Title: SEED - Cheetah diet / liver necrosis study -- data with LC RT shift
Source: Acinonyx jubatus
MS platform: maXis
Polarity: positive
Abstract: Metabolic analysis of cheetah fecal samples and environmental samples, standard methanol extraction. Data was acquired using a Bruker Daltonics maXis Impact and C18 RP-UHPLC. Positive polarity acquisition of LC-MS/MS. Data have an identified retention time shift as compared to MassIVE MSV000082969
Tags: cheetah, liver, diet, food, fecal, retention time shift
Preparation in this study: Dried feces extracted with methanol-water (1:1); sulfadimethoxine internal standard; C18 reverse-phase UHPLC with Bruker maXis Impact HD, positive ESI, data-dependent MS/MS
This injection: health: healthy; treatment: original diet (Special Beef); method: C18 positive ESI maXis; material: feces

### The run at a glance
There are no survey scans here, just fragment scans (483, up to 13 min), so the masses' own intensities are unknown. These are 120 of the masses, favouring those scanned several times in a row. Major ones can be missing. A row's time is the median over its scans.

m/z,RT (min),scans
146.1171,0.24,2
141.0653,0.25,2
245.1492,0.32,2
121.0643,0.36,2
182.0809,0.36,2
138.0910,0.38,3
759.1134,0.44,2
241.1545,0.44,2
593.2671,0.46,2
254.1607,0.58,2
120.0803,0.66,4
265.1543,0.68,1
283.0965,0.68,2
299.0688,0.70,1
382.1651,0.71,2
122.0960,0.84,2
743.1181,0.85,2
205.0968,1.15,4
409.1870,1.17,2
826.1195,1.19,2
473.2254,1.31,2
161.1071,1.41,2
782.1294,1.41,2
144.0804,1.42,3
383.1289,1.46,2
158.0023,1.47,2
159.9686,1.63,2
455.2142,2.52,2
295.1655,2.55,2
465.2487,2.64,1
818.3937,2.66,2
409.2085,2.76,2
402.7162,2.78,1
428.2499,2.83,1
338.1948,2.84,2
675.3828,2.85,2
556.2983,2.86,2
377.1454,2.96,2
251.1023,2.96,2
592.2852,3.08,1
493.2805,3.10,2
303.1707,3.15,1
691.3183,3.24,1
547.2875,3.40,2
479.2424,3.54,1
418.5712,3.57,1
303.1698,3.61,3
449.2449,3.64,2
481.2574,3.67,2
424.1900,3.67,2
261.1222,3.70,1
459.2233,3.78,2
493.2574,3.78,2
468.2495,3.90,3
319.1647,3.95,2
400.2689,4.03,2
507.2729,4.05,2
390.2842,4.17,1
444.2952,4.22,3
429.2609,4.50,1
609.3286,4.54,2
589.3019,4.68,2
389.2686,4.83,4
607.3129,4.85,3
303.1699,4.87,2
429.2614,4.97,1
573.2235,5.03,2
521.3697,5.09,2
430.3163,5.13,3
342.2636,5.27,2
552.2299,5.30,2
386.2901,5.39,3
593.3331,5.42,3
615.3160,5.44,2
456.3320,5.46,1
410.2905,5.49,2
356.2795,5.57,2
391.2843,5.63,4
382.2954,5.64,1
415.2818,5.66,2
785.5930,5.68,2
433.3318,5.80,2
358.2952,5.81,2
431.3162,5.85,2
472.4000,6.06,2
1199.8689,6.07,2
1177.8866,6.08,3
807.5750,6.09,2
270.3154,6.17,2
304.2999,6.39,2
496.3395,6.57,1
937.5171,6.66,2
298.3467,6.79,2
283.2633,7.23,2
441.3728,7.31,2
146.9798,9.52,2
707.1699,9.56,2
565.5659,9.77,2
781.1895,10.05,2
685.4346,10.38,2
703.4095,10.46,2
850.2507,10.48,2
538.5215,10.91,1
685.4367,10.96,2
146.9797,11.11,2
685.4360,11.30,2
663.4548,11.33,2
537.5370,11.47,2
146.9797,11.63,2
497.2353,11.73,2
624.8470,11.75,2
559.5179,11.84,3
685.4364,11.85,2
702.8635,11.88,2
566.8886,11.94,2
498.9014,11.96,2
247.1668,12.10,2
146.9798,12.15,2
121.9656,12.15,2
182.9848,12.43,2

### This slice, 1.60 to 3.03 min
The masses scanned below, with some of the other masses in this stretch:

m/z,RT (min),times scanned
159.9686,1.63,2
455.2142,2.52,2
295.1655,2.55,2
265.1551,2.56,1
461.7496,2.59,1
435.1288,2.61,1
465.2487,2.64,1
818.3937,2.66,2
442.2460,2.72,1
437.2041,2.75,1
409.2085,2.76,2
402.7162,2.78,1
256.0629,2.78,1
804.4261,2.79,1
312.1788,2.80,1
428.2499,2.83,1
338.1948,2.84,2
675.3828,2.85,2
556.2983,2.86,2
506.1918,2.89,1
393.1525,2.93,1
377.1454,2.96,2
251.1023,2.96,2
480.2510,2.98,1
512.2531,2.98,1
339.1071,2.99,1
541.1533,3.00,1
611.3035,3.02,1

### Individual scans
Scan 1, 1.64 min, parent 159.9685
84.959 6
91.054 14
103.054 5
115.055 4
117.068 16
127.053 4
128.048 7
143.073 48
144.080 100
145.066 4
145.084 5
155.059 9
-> No confident formula. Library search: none.

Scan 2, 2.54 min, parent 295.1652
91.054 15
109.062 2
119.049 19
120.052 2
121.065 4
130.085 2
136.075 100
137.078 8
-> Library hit: H-Tyr-Leu-OH; C15H22N2O4; [M+H]+; c1cc(CC(N)C(=O)NC(CC(C)C)C(=O)O)ccc1O. Could also be H-Tyr-Ile-OH (CCC(C)C(NC(=O)C(N)Cc1ccc(O)cc1)C(=O)O).
Fragment ions: 136.075: C8H10NO+; 130.085: C6H12NO2+; 119.049: C8H7O+; 91.054: C7H7+

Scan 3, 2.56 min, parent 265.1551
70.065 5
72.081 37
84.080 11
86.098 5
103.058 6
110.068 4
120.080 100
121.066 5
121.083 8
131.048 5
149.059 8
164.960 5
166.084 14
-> [M+H]+ of C14H20N2O3; best candidate, uncertain: 2-(5-aminopentanoylamino)-3-phenylpropanoic acid, NCCCCC(=O)NC(Cc1ccccc1)C(=O)O. A better scan would help confirm this. (p = 0.68).
Fragment ions: 149.059: C9H9O2+; 131.048: C9H7O+; 120.080: C8H10N+; 84.080: C5H10N+; 72.081: C4H10N+; 70.065: C4H8N+
Chance of each structure for C14H20N2O3 [M+H]+: 0.68 2-(5-aminopentanoylamino)-3-phenylpropanoic acid, NCCCCC(=O)NC(Cc1ccccc1)C(=O)O; 0.32 not listed

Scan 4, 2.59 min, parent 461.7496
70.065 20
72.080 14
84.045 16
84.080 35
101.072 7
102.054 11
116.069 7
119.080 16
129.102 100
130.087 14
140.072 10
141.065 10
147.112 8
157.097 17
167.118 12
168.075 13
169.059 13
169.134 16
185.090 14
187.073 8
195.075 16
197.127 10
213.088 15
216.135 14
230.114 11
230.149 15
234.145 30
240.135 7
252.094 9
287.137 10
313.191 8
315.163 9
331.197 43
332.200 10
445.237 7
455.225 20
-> By mass alone: 169.134 C9H17N2O+, 169.059 C7H9N2O3+, 167.118 C9H15N2O+, 157.097 C7H13N2O2+, 147.112 C6H15N2O2+, 141.065 C6H9N2O2+, 129.102 C6H13N2O+, 102.054 C4H8NO2+, 84.080 C5H10N+, 84.045 C4H6NO+, 72.080 C4H10N+, 70.065 C4H8N+. Commonly read as 84.080 (lysine or pipecolate immonium), 84.045 (glutamate or glutamine fragment), 70.065 (proline immonium), though other structures fit. No confident formula. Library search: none.

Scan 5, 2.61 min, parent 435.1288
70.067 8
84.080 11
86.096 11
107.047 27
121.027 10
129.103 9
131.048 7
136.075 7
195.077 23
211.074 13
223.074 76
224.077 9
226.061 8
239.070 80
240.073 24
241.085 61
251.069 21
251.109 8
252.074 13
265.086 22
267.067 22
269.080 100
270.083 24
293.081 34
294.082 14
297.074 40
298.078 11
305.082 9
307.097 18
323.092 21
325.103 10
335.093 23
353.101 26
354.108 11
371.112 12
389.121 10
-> Precursor loses CH2O2 + H2O to 371.112. By mass alone: 86.096 C5H12N+, 84.080 C5H10N+. Formula candidates: C22H19N4O6+ 0.08. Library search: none.

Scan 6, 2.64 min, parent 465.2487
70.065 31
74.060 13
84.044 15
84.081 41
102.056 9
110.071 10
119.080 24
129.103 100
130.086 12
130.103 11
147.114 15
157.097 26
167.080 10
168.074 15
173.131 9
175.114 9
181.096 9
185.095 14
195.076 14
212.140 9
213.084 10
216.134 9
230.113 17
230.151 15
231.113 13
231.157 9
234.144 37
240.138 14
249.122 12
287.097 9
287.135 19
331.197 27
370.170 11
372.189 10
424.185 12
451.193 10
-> By mass alone: 173.131 C13H17+, 129.103 C6H13N2O+, 84.081 C5H10N+, 84.044 C4H6NO+, 74.060 C3H8NO+, 70.065 C4H8N+. Commonly read as 84.081 (lysine or pipecolate immonium), 70.065 (proline immonium), though other structures fit. No confident formula. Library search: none.

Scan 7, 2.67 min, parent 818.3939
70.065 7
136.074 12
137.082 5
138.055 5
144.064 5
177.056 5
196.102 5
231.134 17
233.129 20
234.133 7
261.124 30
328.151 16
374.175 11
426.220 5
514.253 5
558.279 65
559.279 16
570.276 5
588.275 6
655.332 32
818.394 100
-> Best ion formula, uncertain: C38H56N7O13+. (p = 0.64).
Fragment ions: 818.394: C38H56N7O13+ precursor; 570.276: C25H40N5O10+; 558.279: C29H40N3O8+; 514.253: C27H36N3O7+; 328.151: C15H18N7O2+; 261.124: C17H15N3+•; 138.055: C7H8NO2+; 137.082: C6H9N4+; 136.074: C8H10NO+; 70.065: C4H8N+

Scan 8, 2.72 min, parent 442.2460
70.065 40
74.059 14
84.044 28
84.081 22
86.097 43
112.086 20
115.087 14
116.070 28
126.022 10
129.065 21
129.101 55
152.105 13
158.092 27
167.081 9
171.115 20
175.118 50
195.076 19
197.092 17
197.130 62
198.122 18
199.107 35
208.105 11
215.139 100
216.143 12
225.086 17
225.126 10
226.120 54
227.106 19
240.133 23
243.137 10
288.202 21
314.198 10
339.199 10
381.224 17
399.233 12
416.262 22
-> By mass alone: 158.092 C6H12N3O2+, 129.065 C5H9N2O2+, 116.070 C5H10NO2+, 115.087 C5H11N2O+, 112.086 C5H10N3+, 86.097 C5H12N+, 84.081 C5H10N+, 84.044 C4H6NO+, 74.059 C3H8NO+, 70.065 C4H8N+. Commonly read as 86.097 (leucine or isoleucine immonium), 84.081 (lysine or pipecolate immonium), 84.044 (glutamate or glutamine fragment), though other structures fit. No confident formula. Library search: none.

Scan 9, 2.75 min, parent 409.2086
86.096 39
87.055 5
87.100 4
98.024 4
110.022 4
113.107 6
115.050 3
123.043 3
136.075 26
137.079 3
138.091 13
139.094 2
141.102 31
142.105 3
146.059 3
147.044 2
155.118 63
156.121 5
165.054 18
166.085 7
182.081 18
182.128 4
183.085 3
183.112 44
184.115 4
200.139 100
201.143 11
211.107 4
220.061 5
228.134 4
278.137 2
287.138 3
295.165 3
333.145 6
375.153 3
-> [M+H]+ of C19H28N4O6; a weak lead is Asn-Leu-Tyr, CC(C)CC(NC(=O)C(N)CC(N)=O)C(=O)NC(Cc1ccc(O)cc1)C(=O)O or something close to it. (p = 0.52). Class: Polypeptides.
Fragment ions: 228.134: C10H18N3O3+; 220.061: C11H10NO4+; 200.139: C9H18N3O2+; 183.112: C9H15N2O2+; 182.081: C9H12NO3+; 166.085: C9H12NO2+; 165.054: C9H9O3+; 155.118: C8H15N2O+; 141.102: C7H13N2O+; 138.091: C8H12NO+; 136.075: C8H10NO+; 113.107: C6H13N2+; 87.055: C3H7N2O+; 86.096: C5H12N+
Chance of each structure for C19H28N4O6 [M+H]+: 0.42 Asn-Leu-Tyr, CC(C)CC(NC(=O)C(N)CC(N)=O)C(=O)NC(Cc1ccc(O)cc1)C(=O)O; 0.10 Asn-Ile-Tyr, CCC(C)C(NC(=O)C(N)CC(N)=O)C(=O)NC(Cc1ccc(O)cc1)C(=O)O; 0.48 not listed

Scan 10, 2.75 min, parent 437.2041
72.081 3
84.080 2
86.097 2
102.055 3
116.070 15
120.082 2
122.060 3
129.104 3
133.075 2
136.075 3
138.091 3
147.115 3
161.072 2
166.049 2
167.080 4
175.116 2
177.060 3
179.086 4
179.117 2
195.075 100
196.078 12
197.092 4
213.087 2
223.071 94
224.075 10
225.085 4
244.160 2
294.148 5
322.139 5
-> Best ion formula, uncertain: C20H29N4O7+. (p = 0.58).
Fragment ions: 322.139: C15H20N3O5+; 294.148: C19H20NO2+; 225.085: C10H13N2O4+; 223.071: C10H11N2O4+; 195.075: C9H11N2O3+; 116.070: C5H10NO2+

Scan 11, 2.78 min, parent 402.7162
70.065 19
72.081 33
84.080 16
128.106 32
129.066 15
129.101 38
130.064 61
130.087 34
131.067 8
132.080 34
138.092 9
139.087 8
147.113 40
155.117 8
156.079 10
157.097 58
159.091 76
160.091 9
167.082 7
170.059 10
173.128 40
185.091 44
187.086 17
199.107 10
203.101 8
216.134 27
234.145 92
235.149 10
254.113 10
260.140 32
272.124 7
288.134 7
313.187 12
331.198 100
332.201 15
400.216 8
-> By mass alone: 173.128 C8H17N2O2+, 159.091 C10H11N2+, 156.079 C11H10N+, 132.080 C9H10N+, 130.087 C6H12NO2+, 130.064 C9H8N+, 129.066 C5H9N2O2+, 72.081 C4H10N+, 70.065 C4H8N+. Commonly read as 159.091 (tryptophan immonium), 130.064 (indole methylene), 70.065 (proline immonium), though other structures fit. No confident formula. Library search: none.

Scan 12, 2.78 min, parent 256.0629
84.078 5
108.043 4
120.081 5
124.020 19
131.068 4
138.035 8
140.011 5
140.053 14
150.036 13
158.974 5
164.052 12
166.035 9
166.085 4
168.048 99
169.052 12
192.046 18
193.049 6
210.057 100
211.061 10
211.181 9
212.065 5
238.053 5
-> Ion C11H14NO4S+, likely [M+H]+ of C11H13NO4S; structure open. (p = 0.76).
Fragment ions: 238.053: C11H12NO3S+ loss of H2O; 210.057: C10H12NO2S+ loss of CH2O2; 192.046: C10H10NOS+ loss of CH2O2 + H2O; 168.048: C8H10NOS+ loss of C3H4O3; 166.085: C9H12NO2+ loss of C2H2O2S; 164.052: C9H10NS+ loss of C2H4O4; 158.974: C5H3O4S+ loss of C6H11N; 150.036: C8H8NS+; 140.053: C7H10NS+; 120.081: C8H10N+; 108.043: C6H6NO+

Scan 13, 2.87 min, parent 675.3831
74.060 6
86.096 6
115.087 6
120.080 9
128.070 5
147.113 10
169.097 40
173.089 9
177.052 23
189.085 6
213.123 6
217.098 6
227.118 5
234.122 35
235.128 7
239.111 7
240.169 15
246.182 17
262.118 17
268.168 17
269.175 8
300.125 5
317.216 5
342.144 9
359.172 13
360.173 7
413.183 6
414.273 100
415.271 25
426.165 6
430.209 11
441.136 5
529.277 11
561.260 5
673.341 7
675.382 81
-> Ion C32H51N8O8+, likely [M+H]+ of C32H50N8O8; structure open. (p = 0.93).
Fragment ions: 675.382: C32H51N8O8+ precursor; 426.165: C22H24N3O6+; 360.173: C27H22N+; 268.168: C18H22NO+; 262.118: C13H16N3O3+; 240.169: C12H22N3O2+; 239.111: C9H19O7+; 234.122: C12H16N3O2+; 227.118: C14H15N2O+; 213.123: C10H17N2O3+; 177.052: C6H5N6O+; 169.097: C8H13N2O2+; 147.113: C6H15N2O2+; 128.070: C6H10NO2+; 120.080: C8H10N+; 115.087: C5H11N2O+; 86.096: C5H12N+; 74.060: C3H8NO+
Chance of each structure for C32H50N8O8 [M+H]+: 0.22 CC(NC(=O)C1CCCN1C(=O)C(Cc1ccccc1)NC(=O)C(N)CC(N)=O)C(=O)NC(C(=O)NC(CCCCN)C(=O)O)C(C)C (in silico); 0.78 not listed

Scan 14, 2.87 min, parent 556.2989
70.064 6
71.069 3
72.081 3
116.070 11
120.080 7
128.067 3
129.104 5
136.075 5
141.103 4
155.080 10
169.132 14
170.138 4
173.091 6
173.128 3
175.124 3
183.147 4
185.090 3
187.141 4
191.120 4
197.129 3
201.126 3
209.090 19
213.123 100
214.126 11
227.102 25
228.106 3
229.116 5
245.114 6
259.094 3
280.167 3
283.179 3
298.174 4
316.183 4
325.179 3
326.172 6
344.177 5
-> Ion C25H42N5O9+, likely [M+H]+ of C25H41N5O9; structure open. (p = 0.95).
Fragment ions: 344.177: C10H26N5O8+; 227.102: C10H15N2O4+; 213.123: C10H17N2O3+; 209.090: C8H11N5O2+•; 173.091: C7H13N2O3+; 155.080: C7H11N2O2+; 141.103: C7H13N2O+; 136.075: C8H10NO+; 120.080: C8H10N+; 116.070: C5H10NO2+; 70.064: C4H8N+
Chance of each structure for C25H41N5O9 [M+H]+: 0.21 CC(=O)NC(C(=O)NC(C(=O)NC(C(=O)N1CCCC1C(=O)N1CCCC1C(=O)O)C(C)C)C(C)O)C(C)O (in silico); 0.79 not listed

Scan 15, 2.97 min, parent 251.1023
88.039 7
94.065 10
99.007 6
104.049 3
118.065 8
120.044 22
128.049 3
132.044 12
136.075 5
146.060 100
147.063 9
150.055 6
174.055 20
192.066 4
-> C12H14N2O4, [M+H]+: O=C(O)C(CC(=O)c1ccccc1N)NC(C)=O or an isomer (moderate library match).
Fragment ions: 192.066: C10H10NO3+ loss of C2H5NO; 174.055: C10H8NO2+ loss of C2H7NO2; 150.055: C8H8NO2+; 146.060: C9H8NO+; 136.075: C8H10NO+; 132.044: C8H6NO+; 120.044: C7H6NO+; 104.049: C7H6N+; 99.007: C4H3O3+; 94.065: C6H8N+; 88.039: C3H6NO2+

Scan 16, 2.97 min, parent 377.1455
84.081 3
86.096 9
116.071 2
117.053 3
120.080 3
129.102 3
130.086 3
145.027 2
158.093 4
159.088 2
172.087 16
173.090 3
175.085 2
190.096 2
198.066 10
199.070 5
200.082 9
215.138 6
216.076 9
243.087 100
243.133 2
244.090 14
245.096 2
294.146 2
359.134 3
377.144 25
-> C17H20N4O6, seen as [M+H]+; assigned to Riboflavin, Cc1cc2nc3c(=O)[nH]c(=O)nc-3n(CC(O)C(O)C(O)CO)c2cc1C. (p = 0.91). Class: Pteridines and derivatives.
Fragment ions: 377.144: C17H21N4O6+ precursor; 243.087: C12H11N4O2+ (*n1c2nc(=O)[nH]c(=O)c-2nc2cc(C)c(C)cc21); 216.076: C11H10N3O2+; 200.082: C11H10N3O+; 199.070: C8H11N2O4+; 198.066: C11H8N3O+; 172.087: C10H10N3+; 86.096: C5H12N+
Chance of each structure for C17H20N4O6 [M+H]+: 0.91 Riboflavin, Cc1cc2nc3c(=O)[nH]c(=O)nc-3n(CC(O)C(O)C(O)CO)c2cc1C; 0.09 not listed

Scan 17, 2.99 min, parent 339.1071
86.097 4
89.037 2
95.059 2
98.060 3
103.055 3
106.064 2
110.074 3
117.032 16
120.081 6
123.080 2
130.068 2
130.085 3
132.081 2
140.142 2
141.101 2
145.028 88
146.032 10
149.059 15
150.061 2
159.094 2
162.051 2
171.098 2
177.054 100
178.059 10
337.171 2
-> Best ion formula, uncertain: C16H19O8+. This spectrum alone may not be enough to confirm it. (p = 0.69).
Fragment ions: 177.054: C10H9O3+; 149.059: C9H9O2+; 145.028: C9H5O2+; 117.032: C8H5O+

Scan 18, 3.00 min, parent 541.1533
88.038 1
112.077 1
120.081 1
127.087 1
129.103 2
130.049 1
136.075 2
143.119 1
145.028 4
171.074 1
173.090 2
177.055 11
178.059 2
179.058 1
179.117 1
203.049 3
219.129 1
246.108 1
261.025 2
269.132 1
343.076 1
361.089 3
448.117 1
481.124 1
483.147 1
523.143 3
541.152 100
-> Level 4: C24H20F3N8O4+.
Fragment ions: 541.152: C24H20F3N8O4+ precursor; 523.143: C24H18F3N8O3+ loss of H2O; 483.147: C22H18F3N8O2+ loss of C2H2O2; 481.124: C23H16F3N6O3+ loss of CH4N2O; 448.117: C21H15FN7O4+ loss of C3H5F2N; 179.117: C10H15N2O+; 145.028: C9H5O2+; 130.049: C5H8NO3+; 129.103: C6H13N2O+; 127.087: C6H11N2O+

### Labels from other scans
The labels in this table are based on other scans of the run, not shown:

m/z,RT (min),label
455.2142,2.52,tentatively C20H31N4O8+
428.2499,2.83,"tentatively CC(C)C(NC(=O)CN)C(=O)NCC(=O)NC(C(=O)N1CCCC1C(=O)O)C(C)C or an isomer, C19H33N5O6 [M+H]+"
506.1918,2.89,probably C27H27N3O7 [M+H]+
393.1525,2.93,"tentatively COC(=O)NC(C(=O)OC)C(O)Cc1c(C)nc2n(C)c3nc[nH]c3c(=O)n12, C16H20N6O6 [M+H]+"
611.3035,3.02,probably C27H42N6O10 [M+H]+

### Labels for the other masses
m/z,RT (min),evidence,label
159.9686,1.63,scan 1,unknown
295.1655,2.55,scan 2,"putatively H-Tyr-Leu-OH or an isomer, C15H22N2O4 [M+H]+"
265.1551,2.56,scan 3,"tentatively 2-(5-aminopentanoylamino)-3-phenylpropanoic acid, C14H20N2O3 [M+H]+"
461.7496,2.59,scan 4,unknown
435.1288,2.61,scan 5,unknown
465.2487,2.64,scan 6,unknown
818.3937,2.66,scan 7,tentatively C38H56N7O13+
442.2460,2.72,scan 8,unknown
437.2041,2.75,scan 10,tentatively C20H29N4O7+
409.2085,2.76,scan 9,"tentatively Asn-Leu-Tyr or an isomer, C19H28N4O6 [M+H]+"
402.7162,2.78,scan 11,unknown
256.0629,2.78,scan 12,probably C11H13NO4S [M+H]+
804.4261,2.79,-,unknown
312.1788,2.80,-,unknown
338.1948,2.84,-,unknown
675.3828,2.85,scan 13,probably C32H50N8O8 [M+H]+
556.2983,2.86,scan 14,probably C25H41N5O9 [M+H]+
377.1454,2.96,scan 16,"Riboflavin, C17H20N4O6 [M+H]+"
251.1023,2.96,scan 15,"tentatively CC(=O)NC(CC(=O)c1ccccc1N)C(=O)O or an isomer, C12H14N2O4 [M+H]+"
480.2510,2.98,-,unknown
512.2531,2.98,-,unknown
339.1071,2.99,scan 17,tentatively C16H19O8+
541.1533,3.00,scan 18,C24H20F3N8O4+